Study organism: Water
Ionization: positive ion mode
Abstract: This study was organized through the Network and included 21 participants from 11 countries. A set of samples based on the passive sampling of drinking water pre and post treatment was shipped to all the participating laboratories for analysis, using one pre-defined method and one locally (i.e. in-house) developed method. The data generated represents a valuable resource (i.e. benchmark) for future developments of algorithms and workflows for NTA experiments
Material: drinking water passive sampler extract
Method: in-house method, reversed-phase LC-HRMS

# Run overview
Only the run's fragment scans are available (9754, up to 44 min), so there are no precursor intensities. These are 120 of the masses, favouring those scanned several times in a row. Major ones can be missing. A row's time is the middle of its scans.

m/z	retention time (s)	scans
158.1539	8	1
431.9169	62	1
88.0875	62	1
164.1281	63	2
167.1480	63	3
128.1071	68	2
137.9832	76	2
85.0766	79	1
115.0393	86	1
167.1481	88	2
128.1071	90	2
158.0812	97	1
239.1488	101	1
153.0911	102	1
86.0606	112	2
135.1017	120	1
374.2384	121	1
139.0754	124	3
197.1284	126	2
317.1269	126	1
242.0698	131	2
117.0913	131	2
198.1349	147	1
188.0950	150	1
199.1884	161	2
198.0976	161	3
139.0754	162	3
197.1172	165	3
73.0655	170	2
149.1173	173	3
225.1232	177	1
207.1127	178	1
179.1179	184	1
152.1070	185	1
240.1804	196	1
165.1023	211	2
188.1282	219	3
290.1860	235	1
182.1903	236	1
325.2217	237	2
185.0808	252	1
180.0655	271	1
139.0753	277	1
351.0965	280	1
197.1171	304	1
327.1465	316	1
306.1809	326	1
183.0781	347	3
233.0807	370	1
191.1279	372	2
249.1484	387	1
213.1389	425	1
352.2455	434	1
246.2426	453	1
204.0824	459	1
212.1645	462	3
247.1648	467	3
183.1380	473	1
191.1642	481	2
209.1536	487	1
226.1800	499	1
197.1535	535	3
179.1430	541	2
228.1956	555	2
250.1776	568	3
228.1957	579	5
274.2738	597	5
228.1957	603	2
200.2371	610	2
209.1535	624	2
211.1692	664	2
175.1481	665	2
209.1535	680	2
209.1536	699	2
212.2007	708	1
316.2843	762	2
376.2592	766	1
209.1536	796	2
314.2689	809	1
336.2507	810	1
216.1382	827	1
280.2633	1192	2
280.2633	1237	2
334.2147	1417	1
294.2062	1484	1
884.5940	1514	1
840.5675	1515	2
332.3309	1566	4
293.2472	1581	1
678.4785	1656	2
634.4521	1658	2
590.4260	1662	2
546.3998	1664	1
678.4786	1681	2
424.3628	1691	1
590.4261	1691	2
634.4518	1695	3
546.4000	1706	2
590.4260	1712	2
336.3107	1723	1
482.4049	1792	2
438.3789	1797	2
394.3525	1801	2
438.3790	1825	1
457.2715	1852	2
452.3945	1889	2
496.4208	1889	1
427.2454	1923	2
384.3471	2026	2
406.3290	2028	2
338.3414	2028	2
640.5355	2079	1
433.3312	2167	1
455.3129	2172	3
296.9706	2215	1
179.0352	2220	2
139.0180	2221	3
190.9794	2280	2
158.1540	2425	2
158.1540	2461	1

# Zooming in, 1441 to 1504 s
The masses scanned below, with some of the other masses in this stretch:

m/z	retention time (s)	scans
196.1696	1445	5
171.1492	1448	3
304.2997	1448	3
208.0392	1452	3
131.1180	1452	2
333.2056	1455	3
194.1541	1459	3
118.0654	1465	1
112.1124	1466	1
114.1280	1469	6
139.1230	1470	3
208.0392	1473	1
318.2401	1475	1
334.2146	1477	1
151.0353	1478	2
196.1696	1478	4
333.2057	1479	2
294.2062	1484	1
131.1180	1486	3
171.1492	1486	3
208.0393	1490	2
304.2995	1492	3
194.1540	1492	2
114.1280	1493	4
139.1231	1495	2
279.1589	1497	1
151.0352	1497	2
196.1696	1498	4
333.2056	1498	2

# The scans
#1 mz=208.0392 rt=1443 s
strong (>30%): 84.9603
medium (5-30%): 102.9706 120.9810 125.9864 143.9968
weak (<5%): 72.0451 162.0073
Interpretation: Probably not a sample metabolite as such: calcium adduct ion, CaC7H10N3O2+.

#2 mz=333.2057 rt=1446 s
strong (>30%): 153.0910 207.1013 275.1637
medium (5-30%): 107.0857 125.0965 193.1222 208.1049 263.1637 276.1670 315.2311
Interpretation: Tentatively Cannabichromanon, CCCCCc1cc(O)c2c(c1)OC(C)(C)C(CCC(C)=O)C2=O or a related isomer (C20H28O4, [M+H]+).
Possible structures for C20H28O4 [M+H]+ (probability): Cannabichromanon, CCCCCc1cc(O)c2c(c1)OC(C)(C)C(CCC(C)=O)C2=O 47% | none of these 53%
Assigned peaks: 107.0857 = C8H11+ | 125.0965 = C8H13O+ | 153.0910 = C9H13O2+ | 193.1222 = C12H17O2+ | 207.1013 = C12H15O3+ | 263.1637 = C16H23O3+ | 275.1637 = C17H23O3+

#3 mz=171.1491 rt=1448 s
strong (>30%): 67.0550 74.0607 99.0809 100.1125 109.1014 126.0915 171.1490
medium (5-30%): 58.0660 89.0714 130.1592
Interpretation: Ion C9H19N2O+, likely [M+H]+ of C9H18N2O; structure open.
Assigned peaks: 58.0660 = C3H8N+ | 67.0550 = C5H7+ | 74.0607 = C3H8NO+ | 89.0714 = C3H9N2O+ | 99.0809 = C6H11O+ | 100.1125 = C6H14N+ | 109.1014 = C8H13+ | 126.0915 = C7H12NO+ | 171.1490 = C9H19N2O+ precursor

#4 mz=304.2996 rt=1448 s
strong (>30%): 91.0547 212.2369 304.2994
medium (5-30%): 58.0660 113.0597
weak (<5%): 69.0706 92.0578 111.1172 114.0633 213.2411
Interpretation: Tentatively Benzododecinium, CCCCCCCCCCCC[N+](C)(C)Cc1ccccc1 or a related isomer (C21H38N, [M]+).
Assigned peaks: 58.0660 = C3H8N+ | 91.0547 = C7H7+ | 111.1172 = C8H15+ | 212.2369 = C14H30N+ | 304.2994 = C21H38N+ precursor

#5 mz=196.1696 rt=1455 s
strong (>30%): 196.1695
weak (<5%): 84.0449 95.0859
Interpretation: Composition C12H22NO+; not identified further.
Assigned peaks: 84.0449 = C4H6NO+ | 95.0859 = C7H11+ | 196.1695 = C12H22NO+ precursor

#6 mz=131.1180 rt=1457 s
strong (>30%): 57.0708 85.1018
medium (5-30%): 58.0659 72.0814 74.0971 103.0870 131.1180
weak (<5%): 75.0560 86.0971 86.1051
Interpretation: Ion C6H15N2O+, likely [M+H]+ of C6H14N2O; structure open.
Possible structures for C6H14N2O [M+H]+ (probability): N-butyl-N-ethylnitrous amide, CCCCN(CC)N=O 31% | none of these 69%
Assigned peaks: 57.0708 = C4H9+ | 58.0659 = C3H8N+ | 72.0814 = C4H10N+ | 74.0971 = C4H12N+ | 75.0560 = C2H7N2O+ | 103.0870 = C4H11N2O+ | 131.1180 = C6H15N2O+ precursor

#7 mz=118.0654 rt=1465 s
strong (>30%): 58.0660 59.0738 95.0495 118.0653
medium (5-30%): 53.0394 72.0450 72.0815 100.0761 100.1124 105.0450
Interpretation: Tentative composition C8H8N+. The call may need more than this one scan.

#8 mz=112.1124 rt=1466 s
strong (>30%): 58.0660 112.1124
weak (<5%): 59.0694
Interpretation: Tentative composition C7H14N+. The call may need more than this one scan.
Possible structures for C7H14N [M]+ (probability): 1,1-dimethyl-3,6-dihydro-2H-pyridin-1-ium, C[N+]1(C)CC=CCC1 26% | none of these 74%
Assigned peaks: 58.0660 = C3H8N+ | 112.1124 = C7H14N+ precursor

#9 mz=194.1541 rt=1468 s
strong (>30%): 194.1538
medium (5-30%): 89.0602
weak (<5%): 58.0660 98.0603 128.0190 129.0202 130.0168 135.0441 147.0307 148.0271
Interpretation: Tentative composition C12H20NO+. The call may need more than this one scan.

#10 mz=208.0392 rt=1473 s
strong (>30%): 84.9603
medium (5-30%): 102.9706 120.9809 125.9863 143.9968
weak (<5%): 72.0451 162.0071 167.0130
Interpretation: Probably not a sample metabolite as such: calcium adduct ion, CaC7H10N3O2+.

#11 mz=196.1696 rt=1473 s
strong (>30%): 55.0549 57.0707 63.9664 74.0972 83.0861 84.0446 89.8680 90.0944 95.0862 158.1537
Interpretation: Tentative composition C12H22NO+.
Possible structures for C12H21NO [M+H]+ (probability): Cornifronin A, CCCCC(C)C=C(C)C=CC(N)=O 10% | N-butylbicyclo[2.2.1]heptane-2-carboxamide, CCCCNC(=O)C1CC2CCC1C2 3% | none of these 87%
Assigned peaks: 55.0549 = C4H7+ | 57.0707 = C4H9+ | 74.0972 = C4H12N+ | 83.0861 = C6H11+ | 84.0446 = C4H6NO+ | 95.0862 = C7H11+ | 158.1537 = C9H20NO+

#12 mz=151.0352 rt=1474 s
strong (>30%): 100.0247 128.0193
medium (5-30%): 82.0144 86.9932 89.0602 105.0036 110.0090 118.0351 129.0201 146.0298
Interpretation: Probably not a sample metabolite as such: magnesium adduct ion, MgC5H7N2O2+.

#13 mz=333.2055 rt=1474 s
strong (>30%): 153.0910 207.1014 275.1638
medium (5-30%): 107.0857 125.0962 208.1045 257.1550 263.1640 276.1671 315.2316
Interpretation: Tentatively Cannabichromanon, CCCCCc1cc(O)c2c(c1)OC(C)(C)C(CCC(C)=O)C2=O or a related isomer (C20H28O4, [M+H]+).
Possible structures for C20H28O4 [M+H]+ (probability): Cannabichromanon, CCCCCc1cc(O)c2c(c1)OC(C)(C)C(CCC(C)=O)C2=O 47% | none of these 53%
Assigned peaks: 107.0857 = C8H11+ | 125.0962 = C8H13O+ | 153.0910 = C9H13O2+ | 207.1014 = C12H15O3+ | 263.1640 = C16H23O3+ | 275.1638 = C17H23O3+

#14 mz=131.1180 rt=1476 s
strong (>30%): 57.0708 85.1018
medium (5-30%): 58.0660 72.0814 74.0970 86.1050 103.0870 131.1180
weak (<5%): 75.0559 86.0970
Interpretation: Ion C6H15N2O+, likely [M+H]+ of C6H14N2O; structure open.

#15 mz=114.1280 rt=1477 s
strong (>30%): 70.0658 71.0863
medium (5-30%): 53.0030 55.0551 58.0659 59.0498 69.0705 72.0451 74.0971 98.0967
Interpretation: Tentative composition C7H16N+.
Assigned peaks: 55.0551 = C4H7+ | 58.0659 = C3H8N+ | 69.0705 = C5H9+ | 70.0658 = C4H8N+ | 71.0863 = C5H11+ | 74.0971 = C4H12N+ | 98.0967 = C6H12N+

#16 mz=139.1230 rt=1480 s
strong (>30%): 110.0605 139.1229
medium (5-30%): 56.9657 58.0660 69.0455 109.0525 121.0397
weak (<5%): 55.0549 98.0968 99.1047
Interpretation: Tentative composition C8H15N2+. The call may need more than this one scan.

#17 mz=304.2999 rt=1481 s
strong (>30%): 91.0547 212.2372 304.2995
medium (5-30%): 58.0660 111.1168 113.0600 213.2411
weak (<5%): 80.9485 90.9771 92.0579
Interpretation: Tentatively Benzododecinium, CCCCCCCCCCCC[N+](C)(C)Cc1ccccc1 or a related isomer (C21H38N, [M]+).
Assigned peaks: 58.0660 = C3H8N+ | 91.0547 = C7H7+ | 111.1168 = C8H15+ | 212.2372 = C14H30N+ | 304.2995 = C21H38N+ precursor

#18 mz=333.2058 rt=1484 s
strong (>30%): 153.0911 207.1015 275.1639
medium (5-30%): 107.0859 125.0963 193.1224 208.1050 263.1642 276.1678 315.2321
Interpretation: Tentatively Cannabichromanon, CCCCCc1cc(O)c2c(c1)OC(C)(C)C(CCC(C)=O)C2=O or a related isomer (C20H28O4, [M+H]+).
Possible structures for C20H28O4 [M+H]+ (probability): Cannabichromanon, CCCCCc1cc(O)c2c(c1)OC(C)(C)C(CCC(C)=O)C2=O 47% | none of these 53%
Assigned peaks: 107.0859 = C8H11+ | 125.0963 = C8H13O+ | 153.0911 = C9H13O2+ | 193.1224 = C12H17O2+ | 207.1015 = C12H15O3+ | 263.1642 = C16H23O3+ | 275.1639 = C17H23O3+

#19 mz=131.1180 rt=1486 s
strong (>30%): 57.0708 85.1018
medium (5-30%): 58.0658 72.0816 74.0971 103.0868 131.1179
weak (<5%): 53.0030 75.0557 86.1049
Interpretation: Ion C6H15N2O+, likely [M+H]+ of C6H14N2O; structure open.
Possible structures for C6H14N2O [M+H]+ (probability): N-butyl-N-ethylnitrous amide, CCCCN(CC)N=O 31% | none of these 69%
Assigned peaks: 57.0708 = C4H9+ | 58.0658 = C3H8N+ | 72.0816 = C4H10N+ | 74.0971 = C4H12N+ | 103.0868 = C4H11N2O+ | 131.1179 = C6H15N2O+ precursor

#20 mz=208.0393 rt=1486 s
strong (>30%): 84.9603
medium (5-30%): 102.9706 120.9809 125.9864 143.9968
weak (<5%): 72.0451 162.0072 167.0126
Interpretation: Probably not a sample metabolite as such: calcium adduct ion, CaC7H10N3O2+.

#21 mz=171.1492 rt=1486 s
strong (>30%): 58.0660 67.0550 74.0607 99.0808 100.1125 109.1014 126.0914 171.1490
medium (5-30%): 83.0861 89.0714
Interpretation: Ion C9H19N2O+, likely [M+H]+ of C9H18N2O; structure open.
Assigned peaks: 58.0660 = C3H8N+ | 67.0550 = C5H7+ | 74.0607 = C3H8NO+ | 83.0861 = C6H11+ | 89.0714 = C3H9N2O+ | 99.0808 = C6H11O+ | 100.1125 = C6H14N+ | 109.1014 = C8H13+ | 126.0914 = C7H12NO+ | 171.1490 = C9H19N2O+ precursor

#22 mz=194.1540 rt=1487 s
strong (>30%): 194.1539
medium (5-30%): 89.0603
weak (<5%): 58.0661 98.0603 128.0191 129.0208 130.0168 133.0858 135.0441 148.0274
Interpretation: Tentative composition C12H20NO+. The call may need more than this one scan.

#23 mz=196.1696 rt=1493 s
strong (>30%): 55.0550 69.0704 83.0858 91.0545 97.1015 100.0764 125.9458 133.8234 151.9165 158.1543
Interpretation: Tentative composition C12H22NO+.
Assigned peaks: 55.0550 = C4H7+ | 69.0704 = C5H9+ | 83.0858 = C6H11+ | 91.0545 = C7H7+ | 97.1015 = C7H13+ | 100.0764 = C5H10NO+ | 158.1543 = C9H20NO+

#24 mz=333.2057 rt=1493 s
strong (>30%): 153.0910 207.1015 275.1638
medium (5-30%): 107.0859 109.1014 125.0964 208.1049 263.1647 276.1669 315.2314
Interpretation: Tentatively Cannabichromanon, CCCCCc1cc(O)c2c(c1)OC(C)(C)C(CCC(C)=O)C2=O or a related isomer (C20H28O4, [M+H]+).
Possible structures for C20H28O4 [M+H]+ (probability): Cannabichromanon, CCCCCc1cc(O)c2c(c1)OC(C)(C)C(CCC(C)=O)C2=O 47% | none of these 53%
Assigned peaks: 107.0859 = C8H11+ | 109.1014 = C8H13+ | 125.0964 = C8H13O+ | 153.0910 = C9H13O2+ | 207.1015 = C12H15O3+ | 263.1647 = C16H23O3+ | 275.1638 = C17H23O3+

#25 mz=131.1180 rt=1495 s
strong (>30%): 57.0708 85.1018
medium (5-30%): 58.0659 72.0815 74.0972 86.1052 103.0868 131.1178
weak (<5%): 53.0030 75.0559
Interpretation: Ion C6H15N2O+, likely [M+H]+ of C6H14N2O; structure open.

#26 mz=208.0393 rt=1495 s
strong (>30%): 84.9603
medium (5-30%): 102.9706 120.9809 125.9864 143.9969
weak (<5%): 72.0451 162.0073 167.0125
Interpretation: Probably not a sample metabolite as such: calcium adduct ion, CaC7H10N3O2+.

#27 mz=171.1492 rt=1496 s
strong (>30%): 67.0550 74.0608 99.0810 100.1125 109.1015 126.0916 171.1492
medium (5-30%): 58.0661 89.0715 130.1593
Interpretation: Ion C9H19N2O+, likely [M+H]+ of C9H18N2O; structure open.
Assigned peaks: 58.0661 = C3H8N+ | 67.0550 = C5H7+ | 74.0608 = C3H8NO+ | 89.0715 = C3H9N2O+ | 99.0810 = C6H11O+ | 100.1125 = C6H14N+ | 109.1015 = C8H13+ | 126.0916 = C7H12NO+ | 171.1492 = C9H19N2O+ precursor

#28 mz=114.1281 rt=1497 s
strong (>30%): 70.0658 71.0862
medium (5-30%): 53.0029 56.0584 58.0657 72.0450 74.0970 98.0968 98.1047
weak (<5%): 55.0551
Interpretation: Tentative composition C7H16N+.
Assigned peaks: 55.0551 = C4H7+ | 58.0657 = C3H8N+ | 70.0658 = C4H8N+ | 71.0862 = C5H11+ | 74.0970 = C4H12N+ | 98.0968 = C6H12N+

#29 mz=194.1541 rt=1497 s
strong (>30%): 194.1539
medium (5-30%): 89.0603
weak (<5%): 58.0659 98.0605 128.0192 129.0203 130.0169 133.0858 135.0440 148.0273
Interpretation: Tentative composition C12H20NO+. The call may need more than this one scan.

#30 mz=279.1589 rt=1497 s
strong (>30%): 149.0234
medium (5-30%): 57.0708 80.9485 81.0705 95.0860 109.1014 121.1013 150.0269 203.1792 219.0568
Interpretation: Ion C16H23O4+, likely [M+H]+ of C16H22O4; structure open. Likely class: Benzene and substituted derivatives.
Assigned peaks: 57.0708 = C4H9+ | 81.0705 = C6H9+ | 95.0860 = C7H11+ | 109.1014 = C8H13+ | 121.1013 = C9H13+ | 149.0234 = C8H5O3+

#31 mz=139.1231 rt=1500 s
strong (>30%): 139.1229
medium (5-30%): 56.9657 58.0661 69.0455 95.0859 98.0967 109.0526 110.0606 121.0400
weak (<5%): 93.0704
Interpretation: Tentative composition C8H15N2+. The call may need more than this one scan.

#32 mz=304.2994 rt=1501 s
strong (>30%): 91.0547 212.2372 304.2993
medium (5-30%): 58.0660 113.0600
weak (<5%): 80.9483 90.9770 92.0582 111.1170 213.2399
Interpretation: Tentatively Benzododecinium, CCCCCCCCCCCC[N+](C)(C)Cc1ccccc1 or a related isomer (C21H38N, [M]+).
Assigned peaks: 58.0660 = C3H8N+ | 91.0547 = C7H7+ | 111.1170 = C8H15+ | 212.2372 = C14H30N+ | 304.2993 = C21H38N+ precursor

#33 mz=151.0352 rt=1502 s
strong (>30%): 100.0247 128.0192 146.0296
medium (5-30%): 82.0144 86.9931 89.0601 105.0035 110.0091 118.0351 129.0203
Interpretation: Probably not a sample metabolite as such: magnesium adduct ion, MgC5H7N2O2+.

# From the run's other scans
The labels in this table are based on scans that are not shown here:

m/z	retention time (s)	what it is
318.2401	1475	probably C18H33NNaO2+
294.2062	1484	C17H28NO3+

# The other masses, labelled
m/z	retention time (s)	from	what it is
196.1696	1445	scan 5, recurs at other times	C12H22NO+ (perhaps background, or a peak's tail)
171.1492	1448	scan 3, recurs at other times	probably C9H18N2O [M+H]+ (perhaps background, or a peak's tail)
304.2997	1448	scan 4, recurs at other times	tentatively Benzododecinium or an isomer, C21H38N [M]+, usually a lab contaminant (perhaps background, or a peak's tail)
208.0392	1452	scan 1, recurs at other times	probably a calcium adduct ion (perhaps background, or a peak's tail)
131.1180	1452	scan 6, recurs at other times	probably C6H14N2O [M+H]+ (perhaps background, or a peak's tail)
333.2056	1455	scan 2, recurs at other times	tentatively Cannabichromanon or an isomer, C20H28O4 [M+H]+ (perhaps background, or a peak's tail)
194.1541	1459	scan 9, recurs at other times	tentatively C12H20NO+ (perhaps background, or a peak's tail)
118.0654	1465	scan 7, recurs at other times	tentatively C8H8N+ (perhaps background, or a peak's tail)
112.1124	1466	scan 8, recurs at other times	tentatively C7H14N+ (perhaps background, or a peak's tail)
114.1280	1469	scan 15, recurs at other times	tentatively C7H16N+ (perhaps background, or a peak's tail)
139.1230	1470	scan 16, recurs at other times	tentatively C8H15N2+ (perhaps background, or a peak's tail)
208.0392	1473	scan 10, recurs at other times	probably a calcium adduct ion (perhaps background, or a peak's tail)
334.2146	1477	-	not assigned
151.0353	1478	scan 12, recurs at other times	probably a magnesium adduct ion (perhaps background, or a peak's tail)
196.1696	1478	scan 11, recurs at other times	tentatively C12H22NO+ (perhaps background, or a peak's tail)
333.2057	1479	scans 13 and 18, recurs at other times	tentatively Cannabichromanon or an isomer, C20H28O4 [M+H]+ (perhaps background, or a peak's tail)
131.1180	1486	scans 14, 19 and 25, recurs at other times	probably C6H14N2O [M+H]+ (perhaps background, or a peak's tail)
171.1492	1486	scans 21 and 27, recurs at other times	probably C9H18N2O [M+H]+ (perhaps background, or a peak's tail)
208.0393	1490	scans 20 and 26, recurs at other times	probably a calcium adduct ion (perhaps background, or a peak's tail)
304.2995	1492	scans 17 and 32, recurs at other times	tentatively Benzododecinium or an isomer, C21H38N [M]+, usually a lab contaminant (perhaps background, or a peak's tail)
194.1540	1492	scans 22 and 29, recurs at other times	tentatively C12H20NO+ (perhaps background, or a peak's tail)
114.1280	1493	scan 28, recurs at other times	tentatively C7H16N+ (perhaps background, or a peak's tail)
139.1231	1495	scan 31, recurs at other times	tentatively C8H15N2+ (perhaps background, or a peak's tail)
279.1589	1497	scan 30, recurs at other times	probably C16H22O4 [M+H]+ (perhaps background, or a peak's tail)
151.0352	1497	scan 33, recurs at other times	probably a magnesium adduct ion (perhaps background, or a peak's tail)
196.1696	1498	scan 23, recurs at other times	tentatively C12H22NO+ (perhaps background, or a peak's tail)
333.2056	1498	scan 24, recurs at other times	tentatively Cannabichromanon or an isomer, C20H28O4 [M+H]+ (perhaps background, or a peak's tail)